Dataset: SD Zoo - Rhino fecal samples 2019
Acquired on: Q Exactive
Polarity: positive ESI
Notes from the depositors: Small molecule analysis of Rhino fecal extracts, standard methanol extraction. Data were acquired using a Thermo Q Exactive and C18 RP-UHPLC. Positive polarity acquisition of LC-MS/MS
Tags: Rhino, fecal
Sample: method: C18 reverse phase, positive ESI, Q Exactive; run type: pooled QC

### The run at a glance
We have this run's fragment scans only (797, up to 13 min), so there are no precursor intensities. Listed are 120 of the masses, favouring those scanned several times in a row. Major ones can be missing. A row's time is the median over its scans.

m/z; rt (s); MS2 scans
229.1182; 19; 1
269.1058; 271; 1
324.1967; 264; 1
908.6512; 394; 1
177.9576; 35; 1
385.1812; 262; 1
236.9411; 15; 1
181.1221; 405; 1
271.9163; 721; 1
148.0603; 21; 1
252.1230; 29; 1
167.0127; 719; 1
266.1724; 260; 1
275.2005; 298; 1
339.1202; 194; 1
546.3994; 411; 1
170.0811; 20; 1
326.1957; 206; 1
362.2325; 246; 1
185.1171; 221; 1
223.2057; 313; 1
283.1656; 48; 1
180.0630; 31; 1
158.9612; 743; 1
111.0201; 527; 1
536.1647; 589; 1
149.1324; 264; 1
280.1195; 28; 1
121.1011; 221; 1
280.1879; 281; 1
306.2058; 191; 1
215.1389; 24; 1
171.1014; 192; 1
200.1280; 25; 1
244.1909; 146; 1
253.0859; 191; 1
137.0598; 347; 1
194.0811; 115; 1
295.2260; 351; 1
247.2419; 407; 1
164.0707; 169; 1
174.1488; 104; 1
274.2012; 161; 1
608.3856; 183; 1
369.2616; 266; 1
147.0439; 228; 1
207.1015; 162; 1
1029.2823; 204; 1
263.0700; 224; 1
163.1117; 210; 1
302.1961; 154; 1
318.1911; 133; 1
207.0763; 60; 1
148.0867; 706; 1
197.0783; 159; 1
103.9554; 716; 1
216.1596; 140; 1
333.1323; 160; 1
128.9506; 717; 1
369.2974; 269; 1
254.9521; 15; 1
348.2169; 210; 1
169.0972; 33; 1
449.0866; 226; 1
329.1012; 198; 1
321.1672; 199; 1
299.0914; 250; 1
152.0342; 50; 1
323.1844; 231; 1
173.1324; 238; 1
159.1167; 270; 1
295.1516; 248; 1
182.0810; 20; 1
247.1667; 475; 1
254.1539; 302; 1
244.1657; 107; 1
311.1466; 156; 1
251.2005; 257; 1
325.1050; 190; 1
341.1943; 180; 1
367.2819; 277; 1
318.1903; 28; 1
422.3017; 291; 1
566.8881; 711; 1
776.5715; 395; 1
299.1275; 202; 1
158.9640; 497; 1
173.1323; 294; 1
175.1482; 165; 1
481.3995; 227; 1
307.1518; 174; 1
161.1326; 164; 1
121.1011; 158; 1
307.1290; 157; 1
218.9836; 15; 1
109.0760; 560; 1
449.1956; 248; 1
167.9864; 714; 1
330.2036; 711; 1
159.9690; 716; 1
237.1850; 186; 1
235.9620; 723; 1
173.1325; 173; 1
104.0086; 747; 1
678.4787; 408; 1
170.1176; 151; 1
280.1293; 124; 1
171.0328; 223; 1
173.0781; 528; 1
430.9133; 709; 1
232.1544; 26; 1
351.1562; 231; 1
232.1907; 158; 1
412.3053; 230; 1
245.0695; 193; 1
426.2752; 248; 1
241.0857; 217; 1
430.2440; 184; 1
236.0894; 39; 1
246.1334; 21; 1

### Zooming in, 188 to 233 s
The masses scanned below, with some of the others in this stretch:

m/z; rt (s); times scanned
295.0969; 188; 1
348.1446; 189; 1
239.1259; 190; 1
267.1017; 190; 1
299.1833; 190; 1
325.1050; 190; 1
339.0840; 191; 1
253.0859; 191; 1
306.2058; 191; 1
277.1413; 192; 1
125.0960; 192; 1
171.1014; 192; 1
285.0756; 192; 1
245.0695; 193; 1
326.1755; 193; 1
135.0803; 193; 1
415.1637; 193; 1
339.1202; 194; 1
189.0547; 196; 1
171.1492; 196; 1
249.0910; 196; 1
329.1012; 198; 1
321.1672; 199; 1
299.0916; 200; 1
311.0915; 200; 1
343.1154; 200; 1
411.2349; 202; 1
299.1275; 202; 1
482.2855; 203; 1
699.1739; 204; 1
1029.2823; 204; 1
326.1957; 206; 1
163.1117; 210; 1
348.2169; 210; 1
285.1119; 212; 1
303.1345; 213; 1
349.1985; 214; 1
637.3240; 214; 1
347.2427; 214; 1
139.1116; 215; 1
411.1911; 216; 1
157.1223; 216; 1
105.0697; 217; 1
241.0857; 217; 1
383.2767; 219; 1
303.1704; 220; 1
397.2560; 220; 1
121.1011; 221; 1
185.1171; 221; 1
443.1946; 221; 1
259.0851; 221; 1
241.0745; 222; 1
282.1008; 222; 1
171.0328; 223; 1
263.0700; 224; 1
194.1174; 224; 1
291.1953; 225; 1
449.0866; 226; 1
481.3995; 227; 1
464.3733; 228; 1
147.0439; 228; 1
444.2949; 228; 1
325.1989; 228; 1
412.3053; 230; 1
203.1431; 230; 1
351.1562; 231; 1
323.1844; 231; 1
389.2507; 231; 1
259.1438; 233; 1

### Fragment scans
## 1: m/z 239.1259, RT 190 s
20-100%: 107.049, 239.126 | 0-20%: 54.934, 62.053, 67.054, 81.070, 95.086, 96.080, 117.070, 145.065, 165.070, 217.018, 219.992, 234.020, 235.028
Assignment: Best ion formula, uncertain: C11H20NaO4+. Confidence 0.73.
Ranked candidates for C11H20O4 [M+Na]+:
  Undecanedioic acid, O=C(O)CCCCCCCCCC(=O)O, p=0.06
  10-Methoxy-10-oxodecanoic acid, COC(=O)CCCCCCCCC(=O)O, p=0.03
  Dimethyl azelate, COC(=O)CCCCCCCC(=O)OC, p=0.03
  not listed, p=0.88
Annotated peaks:
  239.126 C11H20NaO4+ precursor
  117.070 C9H9+
  107.049 C7H7O+
  95.086 C7H11+ loss of C4H9NaO4
  81.070 C6H9+ loss of C5H11NaO4
  67.054 C5H7+ loss of C6H13NaO4

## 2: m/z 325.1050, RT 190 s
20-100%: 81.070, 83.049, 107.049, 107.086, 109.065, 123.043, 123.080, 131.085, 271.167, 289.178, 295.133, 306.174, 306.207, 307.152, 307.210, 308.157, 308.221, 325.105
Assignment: Low-mass fragments fit 131.085 C10H11+, 123.080 C8H11O+, 109.065 C7H9O+, 107.086 C8H11+, 107.049 C7H7O+, 83.049 C5H7O+, 81.070 C6H9+.

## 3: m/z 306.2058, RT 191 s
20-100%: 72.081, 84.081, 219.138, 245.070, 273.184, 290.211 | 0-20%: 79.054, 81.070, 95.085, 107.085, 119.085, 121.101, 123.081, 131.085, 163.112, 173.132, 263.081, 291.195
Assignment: Best ion formula, uncertain: C18H28NO3+. Confidence 0.57.
Annotated peaks:
  219.138 C14H19O2+ loss of C4H9NO
  173.132 C13H17+ loss of C5H11NO3
  163.112 C11H15O+ loss of C7H13NO2
  131.085 C10H11+ loss of C8H17NO3
  123.081 C8H11O+ loss of C10H17NO2
  121.101 C9H13+ loss of C9H15NO3
  119.085 C9H11+ loss of C9H17NO3
  107.085 C8H11+ loss of C10H17NO3
  95.085 C7H11+
  84.081 C5H10N+
  81.070 C6H9+
  79.054 C6H7+
  72.081 C4H10N+

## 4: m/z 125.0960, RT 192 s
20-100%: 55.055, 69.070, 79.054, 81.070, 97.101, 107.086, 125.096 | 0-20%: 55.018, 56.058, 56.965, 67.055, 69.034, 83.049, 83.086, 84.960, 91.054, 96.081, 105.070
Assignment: Ion formula C8H13O+; adduct and structure open. Confidence 1.00.
Annotated peaks:
  125.096 C8H13O+ precursor
  107.086 C8H11+ loss of H2O
  97.101 C7H13+ loss of CO
  83.086 C6H11+ loss of C2H2O
  83.049 C5H7O+ loss of C3H6
  81.070 C6H9+ loss of C2H4O
  79.054 C6H7+ loss of C2H6O
  69.070 C5H9+ loss of C3H4O
  69.034 C4H5O+ loss of C4H8
  67.055 C5H7+ loss of C3H6O
  55.055 C4H7+ loss of C4H6O
  55.018 C3H3O+ loss of C5H10

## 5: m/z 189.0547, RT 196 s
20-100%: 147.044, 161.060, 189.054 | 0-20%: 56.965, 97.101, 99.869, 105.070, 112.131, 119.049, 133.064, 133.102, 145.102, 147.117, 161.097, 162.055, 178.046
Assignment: Ion formula C11H9O3+; adduct and structure open. Confidence 0.98.
Annotated peaks:
  189.054 C11H9O3+ precursor
  161.060 C10H9O2+ loss of CO
  147.044 C9H7O2+ loss of C2H2O
  133.064 C9H9O+ loss of C2O2
  119.049 C8H7O+ loss of C3H2O2
  105.070 C8H9+ loss of C3O3

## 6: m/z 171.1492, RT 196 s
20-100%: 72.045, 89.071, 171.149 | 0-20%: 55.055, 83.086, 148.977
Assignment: Likely formula C9H18N2O ([M+H]+, ion C9H19N2O+). Confidence 0.91.
Ranked candidates for C9H18N2O [M+H]+:
  3-Cyclohexyl-1,1-dimethylurea, CN(C)C(=O)NC1CCCCC1, p=0.28
  not listed, p=0.72
Annotated peaks:
  171.149 C9H19N2O+ precursor
  89.071 C3H9N2O+ loss of C6H10
  83.086 C6H11+ loss of C3H8N2O
  72.045 C3H6NO+ loss of C6H13N
  55.055 C4H7+ loss of C5H12N2O

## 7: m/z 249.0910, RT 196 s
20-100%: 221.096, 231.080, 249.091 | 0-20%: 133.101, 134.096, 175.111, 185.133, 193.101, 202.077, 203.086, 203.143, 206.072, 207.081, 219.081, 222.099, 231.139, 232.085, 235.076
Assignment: Ion formula C17H13O2+; adduct and structure open. Confidence 1.00.
Annotated peaks:
  249.091 C17H13O2+ precursor
  235.076 C16H11O2+ loss of CH2
  231.080 C17H11O+ loss of H2O
  221.096 C16H13O+ loss of CO
  219.081 C16H11O+ loss of CH2O
  207.081 C15H11O+ loss of C2H2O
  203.086 C16H11+ loss of CH2O2

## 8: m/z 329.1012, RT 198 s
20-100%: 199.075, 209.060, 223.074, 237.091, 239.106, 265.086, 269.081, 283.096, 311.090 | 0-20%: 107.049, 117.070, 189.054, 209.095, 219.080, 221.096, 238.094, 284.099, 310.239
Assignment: Likely formula C18H16O6 ([M+H]+, ion C18H17O6+). Confidence 0.97.
Annotated peaks:
  311.090 C18H15O5+ loss of H2O
  283.096 C17H15O4+ loss of CH2O2
  269.081 C16H13O4+ loss of C2H4O2
  265.086 C17H13O3+ loss of CH2O2 + H2O
  239.106 C16H15O2+ loss of C2H2O4
  237.091 C16H13O2+ loss of C2H4O4
  223.074 C15H11O2+ loss of C3H6O4
  221.096 C16H13O+ loss of C2H4O5
  219.080 C16H11O+ loss of C2H6O5
  209.060 C14H9O2+ loss of C4H8O4
  199.075 C13H11O2+ loss of C5H6O4
  189.054 C11H9O3+ loss of C7H8O3
  117.070 C9H9+
  107.049 C7H7O+

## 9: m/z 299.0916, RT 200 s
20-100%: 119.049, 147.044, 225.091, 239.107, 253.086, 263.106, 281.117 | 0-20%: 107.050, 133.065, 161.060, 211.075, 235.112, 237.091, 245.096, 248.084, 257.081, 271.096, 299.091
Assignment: Probably not a sample metabolite as such: calcium adduct ion, CaC12H18N3O2Na+. Confidence 0.54.

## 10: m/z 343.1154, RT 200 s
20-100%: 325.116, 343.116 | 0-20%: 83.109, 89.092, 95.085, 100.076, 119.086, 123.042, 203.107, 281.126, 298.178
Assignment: Low-mass fragments fit 119.086 C9H11+, 100.076 C5H10NO+, 95.085 C7H11+.

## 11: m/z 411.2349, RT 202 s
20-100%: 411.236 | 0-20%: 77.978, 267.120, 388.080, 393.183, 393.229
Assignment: Best ion formula, uncertain: C20H36NaO7+. This scan alone may not settle the call.

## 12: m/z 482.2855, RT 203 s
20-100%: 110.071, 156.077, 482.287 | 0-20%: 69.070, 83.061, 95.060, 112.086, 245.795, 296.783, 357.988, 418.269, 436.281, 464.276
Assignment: Likely formula C24H39N3O7 ([M+H]+, ion C24H40N3O7+). Confidence 0.87. Likely class: Carboxylic acids and derivatives.
Annotated peaks:
  482.287 C24H40N3O7+ precursor
  464.276 C24H38N3O6+ loss of H2O
  436.281 C23H38N3O5+ loss of CH2O2
  418.269 C23H36N3O4+ loss of CH2O2 + H2O
  156.077 C6H10N3O2+
  112.086 C5H10N3+
  110.071 C5H8N3+
  95.060 C5H7N2+
  83.061 C4H7N2+
  69.070 C5H9+

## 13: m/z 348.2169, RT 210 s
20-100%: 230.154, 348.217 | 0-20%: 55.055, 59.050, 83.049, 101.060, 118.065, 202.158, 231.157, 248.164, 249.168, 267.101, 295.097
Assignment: Best ion formula, uncertain: C20H30NO4+. Confidence 0.89.
Annotated peaks:
  348.217 C20H30NO4+ precursor
  248.164 C15H22NO2+ loss of C5H8O2
  230.154 C15H20NO+ loss of C5H10O3
  202.158 C14H20N+ loss of C6H10O4
  118.065 C8H8N+
  101.060 C5H9O2+
  83.049 C5H7O+
  55.055 C4H7+

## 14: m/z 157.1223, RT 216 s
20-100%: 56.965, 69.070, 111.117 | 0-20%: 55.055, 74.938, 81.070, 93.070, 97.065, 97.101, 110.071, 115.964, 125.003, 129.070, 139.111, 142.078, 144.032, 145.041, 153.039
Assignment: Likely formula C9H16O2 ([M+H]+, ion C9H17O2+). Confidence 0.97.
Annotated peaks:
  139.111 C9H15O+ loss of H2O
  111.117 C8H15+ loss of CH2O2
  97.101 C7H13+ loss of C2H4O2
  97.065 C6H9O+ loss of C3H8O
  93.070 C7H9+
  81.070 C6H9+ loss of C3H8O2
  69.070 C5H9+ loss of C4H8O2
  55.055 C4H7+ loss of C5H10O2

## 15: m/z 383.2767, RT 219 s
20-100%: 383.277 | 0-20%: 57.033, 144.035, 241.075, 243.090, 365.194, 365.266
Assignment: Best ion formula, uncertain: C20H40NaO5+. This scan alone may not settle the call. Confidence 0.82.
Annotated peaks:
  383.277 C20H40NaO5+ precursor
  365.266 C20H38NaO4+ loss of H2O
  57.033 C3H5O+

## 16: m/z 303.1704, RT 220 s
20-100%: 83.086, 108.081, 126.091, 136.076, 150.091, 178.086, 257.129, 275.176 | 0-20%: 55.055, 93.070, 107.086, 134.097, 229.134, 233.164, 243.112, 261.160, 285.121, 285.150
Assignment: Ion formula C17H23N2O3+; adduct and structure open. Confidence 0.99.
Annotated peaks:
  275.176 C16H23N2O2+ loss of CO
  261.160 C15H21N2O2+ loss of C2H2O
  257.129 C15H17N2O2+ loss of C2H6O
  243.112 C14H15N2O2+ loss of C3H8O
  233.164 C14H21N2O+ loss of C3H2O2
  229.134 C14H17N2O+ loss of C3H6O2
  178.086 C10H12NO2+ loss of C7H11NO
  150.091 C9H12NO+ loss of C8H11NO2
  136.076 C8H10NO+ loss of C9H13NO2
  134.097 C9H12N+ loss of C8H11NO3
  126.091 C7H12NO+ loss of C10H11NO2
  108.081 C7H10N+ loss of C10H13NO3
  107.086 C8H11+ loss of C9H12N2O3
  93.070 C7H9+
  83.086 C6H11+
  55.055 C4H7+

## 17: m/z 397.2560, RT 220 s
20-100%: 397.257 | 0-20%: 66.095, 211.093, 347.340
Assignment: Best ion formula, uncertain: C20H38NaO6+. This scan alone may not settle the call.

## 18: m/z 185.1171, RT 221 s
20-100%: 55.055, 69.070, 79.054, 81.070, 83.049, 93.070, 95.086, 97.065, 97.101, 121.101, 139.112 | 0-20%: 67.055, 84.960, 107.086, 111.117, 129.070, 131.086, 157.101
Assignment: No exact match. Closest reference: 10-Methoxy-10-oxodecanoic acid, COC(=O)CCCCCCCCC(=O)O ([M+H-H2O]+ 199.1329), shifted by -14.0157 (-CH2). Ion formula C10H17O3+. The formula is firmer than the structure.
Annotated peaks:
  139.112 C9H15O+ loss of CH2O2
  131.086 C10H11+ loss of 3 H2O
  121.101 C9H13+ loss of CH2O2 + H2O
  111.117 C8H15+ loss of C2H2O3
  107.086 C8H11+ loss of C2H6O3
  97.101 C7H13+ loss of C3H4O3
  97.065 C6H9O+ loss of C4H8O2
  95.086 C7H11+ loss of C3H6O3
  93.070 C7H9+ loss of C3H8O3
  83.049 C5H7O+ loss of C5H10O2
  81.070 C6H9+ loss of C4H8O3
  79.054 C6H7+ loss of C4H10O3
  69.070 C5H9+ loss of C5H8O3
  67.055 C5H7+ loss of C5H10O3
  55.055 C4H7+ loss of C6H10O3

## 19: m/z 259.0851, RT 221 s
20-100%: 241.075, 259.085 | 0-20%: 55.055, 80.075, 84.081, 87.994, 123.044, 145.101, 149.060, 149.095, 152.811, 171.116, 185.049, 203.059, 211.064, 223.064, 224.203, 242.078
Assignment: Reads as metal adduct ion. Confidence 0.90.

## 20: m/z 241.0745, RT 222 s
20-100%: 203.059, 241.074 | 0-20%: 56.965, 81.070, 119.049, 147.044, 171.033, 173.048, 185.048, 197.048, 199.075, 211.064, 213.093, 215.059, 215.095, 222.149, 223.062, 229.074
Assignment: Mass differences fit CH2O to 211.064. Low-mass fragments fit 81.070 C6H9+.

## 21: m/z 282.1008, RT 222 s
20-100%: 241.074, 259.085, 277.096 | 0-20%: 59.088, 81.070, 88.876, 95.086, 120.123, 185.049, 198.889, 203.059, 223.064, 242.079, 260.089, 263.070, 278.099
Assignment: Reads as metal adduct ion. Confidence 0.75.

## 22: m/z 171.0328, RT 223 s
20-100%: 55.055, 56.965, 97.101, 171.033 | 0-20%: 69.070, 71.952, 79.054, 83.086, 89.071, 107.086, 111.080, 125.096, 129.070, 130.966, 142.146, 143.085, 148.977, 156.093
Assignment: Low-mass fragments fit 79.054 C6H7+, 55.055 C4H7+.

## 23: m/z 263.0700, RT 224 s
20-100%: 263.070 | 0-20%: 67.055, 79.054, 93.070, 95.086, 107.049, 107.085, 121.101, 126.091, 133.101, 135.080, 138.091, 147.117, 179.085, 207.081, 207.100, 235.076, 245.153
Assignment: Best ion formula, uncertain: C17H11O3+. This scan alone may not settle the call.

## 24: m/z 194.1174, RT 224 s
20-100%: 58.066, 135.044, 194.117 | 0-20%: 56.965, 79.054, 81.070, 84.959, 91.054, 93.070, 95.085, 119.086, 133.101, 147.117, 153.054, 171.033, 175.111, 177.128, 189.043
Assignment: Likely formula C11H15NO2 ([M+H]+, ion C11H16NO2+). Confidence 0.77.
Ranked candidates for C11H15NO2 [M+H]+:
  1,3-Benzodioxolylbutanamine, CCC(N)Cc1ccc2c(c1)OCO2, p=0.04
  Butyl 4-aminobenzoate, CCCCOC(=O)c1ccc(N)cc1, p=0.03
  CNC(C)Cc1cccc(C(=O)O)c1 (in silico), p=0.03
  not listed, p=0.90
Annotated peaks:
  194.117 C11H16NO2+ precursor
  135.044 C8H7O2+ loss of C3H9N
  133.101 C10H13+ loss of CH3NO2
  119.086 C9H11+ loss of C2H5NO2
  95.085 C7H11+ loss of C4H5NO2
  93.070 C7H9+ loss of C4H7NO2
  91.054 C7H7+ loss of C4H9NO2
  81.070 C6H9+ loss of C5H7NO2
  79.054 C6H7+ loss of C5H9NO2
  58.066 C3H8N+ loss of C8H8O2

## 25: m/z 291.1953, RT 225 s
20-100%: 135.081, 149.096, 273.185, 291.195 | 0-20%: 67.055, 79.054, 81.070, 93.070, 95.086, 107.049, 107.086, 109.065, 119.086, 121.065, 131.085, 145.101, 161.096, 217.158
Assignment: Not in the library, but it fragments like FA 18:4;O offset by -2.0157 = -H2. Ion C18H27O3+, neutral C18H26O3. Likely change: two fewer hydrogens (one more ring or double bond). The scaffold is a hypothesis.
Annotated peaks:
  291.195 C18H27O3+ precursor
  273.185 C18H25O2+ loss of H2O
  161.096 C11H13O+ loss of C7H14O2
  149.096 C10H13O+ loss of C8H14O2
  145.101 C11H13+ loss of C7H14O3
  135.081 C9H11O+ loss of C9H16O2
  131.085 C10H11+ loss of C8H16O3
  121.065 C8H9O+ loss of C10H18O2
  119.086 C9H11+ loss of C9H16O3
  109.065 C7H9O+ loss of C11H18O2
  107.086 C8H11+ loss of C10H16O3
  107.049 C7H7O+ loss of C11H20O2
  95.086 C7H11+ loss of C11H16O3
  93.070 C7H9+ loss of C11H18O3
  81.070 C6H9+
  79.054 C6H7+
  67.055 C5H7+

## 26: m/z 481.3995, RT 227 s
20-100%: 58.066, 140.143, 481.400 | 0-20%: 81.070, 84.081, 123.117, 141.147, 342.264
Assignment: [M+H]+ of Bis(2,2,6,6-tetramethyl-4-piperidyl)sebacate (C28H52N2O4); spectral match. CC1(C)CC(OC(=O)CCCCCCCCC(=O)OC2CC(C)(C)NC(C)(C)C2)CC(C)(C)N1. Compound class: Lipids and lipid-like molecules / Fatty Acyls.
Annotated peaks:
  481.400 C28H53N2O4+ precursor
  342.264 C19H36NO4+ loss of C9H17N
  140.143 C9H18N+
  123.117 C9H15+
  84.081 C5H10N+ tetrahydropyridinium (piperidine type)
  81.070 C6H9+
  58.066 C3H8N+

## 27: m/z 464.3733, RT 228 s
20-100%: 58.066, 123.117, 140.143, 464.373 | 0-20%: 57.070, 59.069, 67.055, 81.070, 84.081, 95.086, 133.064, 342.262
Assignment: Ion formula C28H50NO4+; adduct and structure open. Confidence 0.99.
Annotated peaks:
  464.373 C28H50NO4+ precursor
  140.143 C9H18N+
  123.117 C9H15+
  84.081 C5H10N+
  81.070 C6H9+
  58.066 C3H8N+

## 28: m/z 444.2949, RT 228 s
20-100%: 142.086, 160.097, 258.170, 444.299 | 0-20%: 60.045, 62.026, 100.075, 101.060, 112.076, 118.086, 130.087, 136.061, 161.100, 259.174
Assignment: Best ion formula, uncertain: C23H42NO7+. Confidence 0.82.
Annotated peaks:
  444.299 C23H42NO7+ precursor
  258.170 C13H24NO4+ loss of C10H18O3
  160.097 C7H14NO3+
  142.086 C7H12NO2+
  136.061 C4H10NO4+
  130.087 C6H12NO2+
  118.086 C5H12NO2+
  112.076 C6H10NO+
  101.060 C5H9O2+
  60.045 C2H6NO+

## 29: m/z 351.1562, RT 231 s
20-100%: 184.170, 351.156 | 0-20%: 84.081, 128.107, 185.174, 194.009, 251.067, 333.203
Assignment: Likely formula C18H26N2OS2 ([M+H]+, ion C18H27N2OS2+). Confidence 0.92. Likely class: Benzothiazoles.
Ranked candidates for C18H26N2OS2 [M+H]+:
  CC1(C)CC(O)CC(C)(C)N1CCSc1nc2ccccc2s1 (in silico), p=0.21
  not listed, p=0.79
Annotated peaks:
  351.156 C18H27N2OS2+ precursor
  194.009 C9H8NS2+ loss of C9H19NO
  184.170 C11H22NO+ loss of C7H5NS2
  128.107 C7H14NO+
  84.081 C5H10N+

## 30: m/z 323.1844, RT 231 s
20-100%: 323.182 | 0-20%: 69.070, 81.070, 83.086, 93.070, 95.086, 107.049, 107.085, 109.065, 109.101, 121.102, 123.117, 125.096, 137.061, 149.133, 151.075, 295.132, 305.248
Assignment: Low-mass fragments fit 149.133 C11H17+, 125.096 C8H13O+, 123.117 C9H15+, 121.102 C9H13+, 109.101 C8H13+, 109.065 C7H9O+, 107.085 C8H11+, 107.049 C7H7O+, 95.086 C7H11+, 93.070 C7H9+, 83.086 C6H11+, 81.070 C6H9+, 69.070 C5H9+. Tentative formulas, best first: C18H27O5+, score 0.27.

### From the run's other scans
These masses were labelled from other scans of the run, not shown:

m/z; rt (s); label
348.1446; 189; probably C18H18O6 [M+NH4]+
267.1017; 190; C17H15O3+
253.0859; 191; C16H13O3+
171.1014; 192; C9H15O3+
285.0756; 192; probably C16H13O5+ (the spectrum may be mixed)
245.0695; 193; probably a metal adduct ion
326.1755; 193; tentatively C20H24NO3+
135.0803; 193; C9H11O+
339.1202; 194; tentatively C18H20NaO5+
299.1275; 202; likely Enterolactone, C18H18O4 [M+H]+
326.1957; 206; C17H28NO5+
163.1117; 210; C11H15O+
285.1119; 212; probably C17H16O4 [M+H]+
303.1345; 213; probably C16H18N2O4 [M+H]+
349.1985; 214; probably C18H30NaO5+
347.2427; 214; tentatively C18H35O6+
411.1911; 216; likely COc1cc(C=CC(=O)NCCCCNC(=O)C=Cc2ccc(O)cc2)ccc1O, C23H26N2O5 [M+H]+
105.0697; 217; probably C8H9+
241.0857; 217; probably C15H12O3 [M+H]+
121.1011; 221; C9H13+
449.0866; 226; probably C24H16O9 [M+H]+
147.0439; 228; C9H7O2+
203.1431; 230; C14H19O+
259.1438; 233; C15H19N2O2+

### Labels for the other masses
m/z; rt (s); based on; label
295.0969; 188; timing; probably [M+H-2H2O]+ of the molecule that gives 348.1446 (C18H18O6)
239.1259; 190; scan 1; tentatively C11H20NaO4+
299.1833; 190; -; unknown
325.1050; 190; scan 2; unknown
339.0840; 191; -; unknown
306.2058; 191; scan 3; tentatively C18H28NO3+
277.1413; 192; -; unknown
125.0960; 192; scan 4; C8H13O+
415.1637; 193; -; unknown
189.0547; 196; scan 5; C11H9O3+
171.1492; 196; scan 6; probably C9H18N2O [M+H]+
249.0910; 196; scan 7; C17H13O2+
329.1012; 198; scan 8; probably C18H16O6 [M+H]+
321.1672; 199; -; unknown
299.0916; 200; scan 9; probably a calcium adduct ion
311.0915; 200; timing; probably [M+H-H2O]+ of the molecule that gives 329.1012 (C18H16O6)
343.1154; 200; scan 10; unknown
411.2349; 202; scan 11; tentatively C20H36NaO7+
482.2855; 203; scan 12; probably C24H39N3O7 [M+H]+
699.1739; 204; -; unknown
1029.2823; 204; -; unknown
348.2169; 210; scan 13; tentatively C20H30NO4+
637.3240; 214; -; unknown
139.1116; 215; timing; probably [M+H-H2O]+ of the molecule that gives 157.1223 (C9H16O2)
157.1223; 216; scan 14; probably C9H16O2 [M+H]+
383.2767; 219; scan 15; tentatively C20H40NaO5+
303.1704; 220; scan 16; C17H23N2O3+
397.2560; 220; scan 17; tentatively C20H38NaO6+
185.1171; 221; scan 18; C10H17O3+
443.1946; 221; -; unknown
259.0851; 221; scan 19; probably a metal adduct ion
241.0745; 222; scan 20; unknown
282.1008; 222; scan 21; probably a metal adduct ion
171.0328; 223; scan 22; unknown
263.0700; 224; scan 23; tentatively C17H11O3+
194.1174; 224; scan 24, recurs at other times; probably C11H15NO2 [M+H]+ (perhaps background, or a peak's tail)
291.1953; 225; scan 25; C18H27O3+
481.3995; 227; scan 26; putatively Bis(2,2,6,6-tetramethyl-4-piperidyl)sebacate, C28H52N2O4 [M+H]+, usually a lab contaminant
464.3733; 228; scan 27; C28H50NO4+
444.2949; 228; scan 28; tentatively C23H42NO7+
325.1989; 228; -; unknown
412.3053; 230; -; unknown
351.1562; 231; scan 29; probably C18H26N2OS2 [M+H]+
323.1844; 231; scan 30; unknown
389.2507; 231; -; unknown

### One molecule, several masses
- At 189 s, 2 masses probably come from one molecule, C18H18O6: 348.1446 [M+NH4]+ and 295.0969 [M+H-2H2O]+.
- At 198 s, 2 masses probably come from one molecule, C18H16O6: 329.1012 [M+H]+ and 311.0915 [M+H-H2O]+.
- At 216 s, 2 masses probably come from one molecule, C9H16O2: 157.1223 [M+H]+ and 139.1116 [M+H-H2O]+.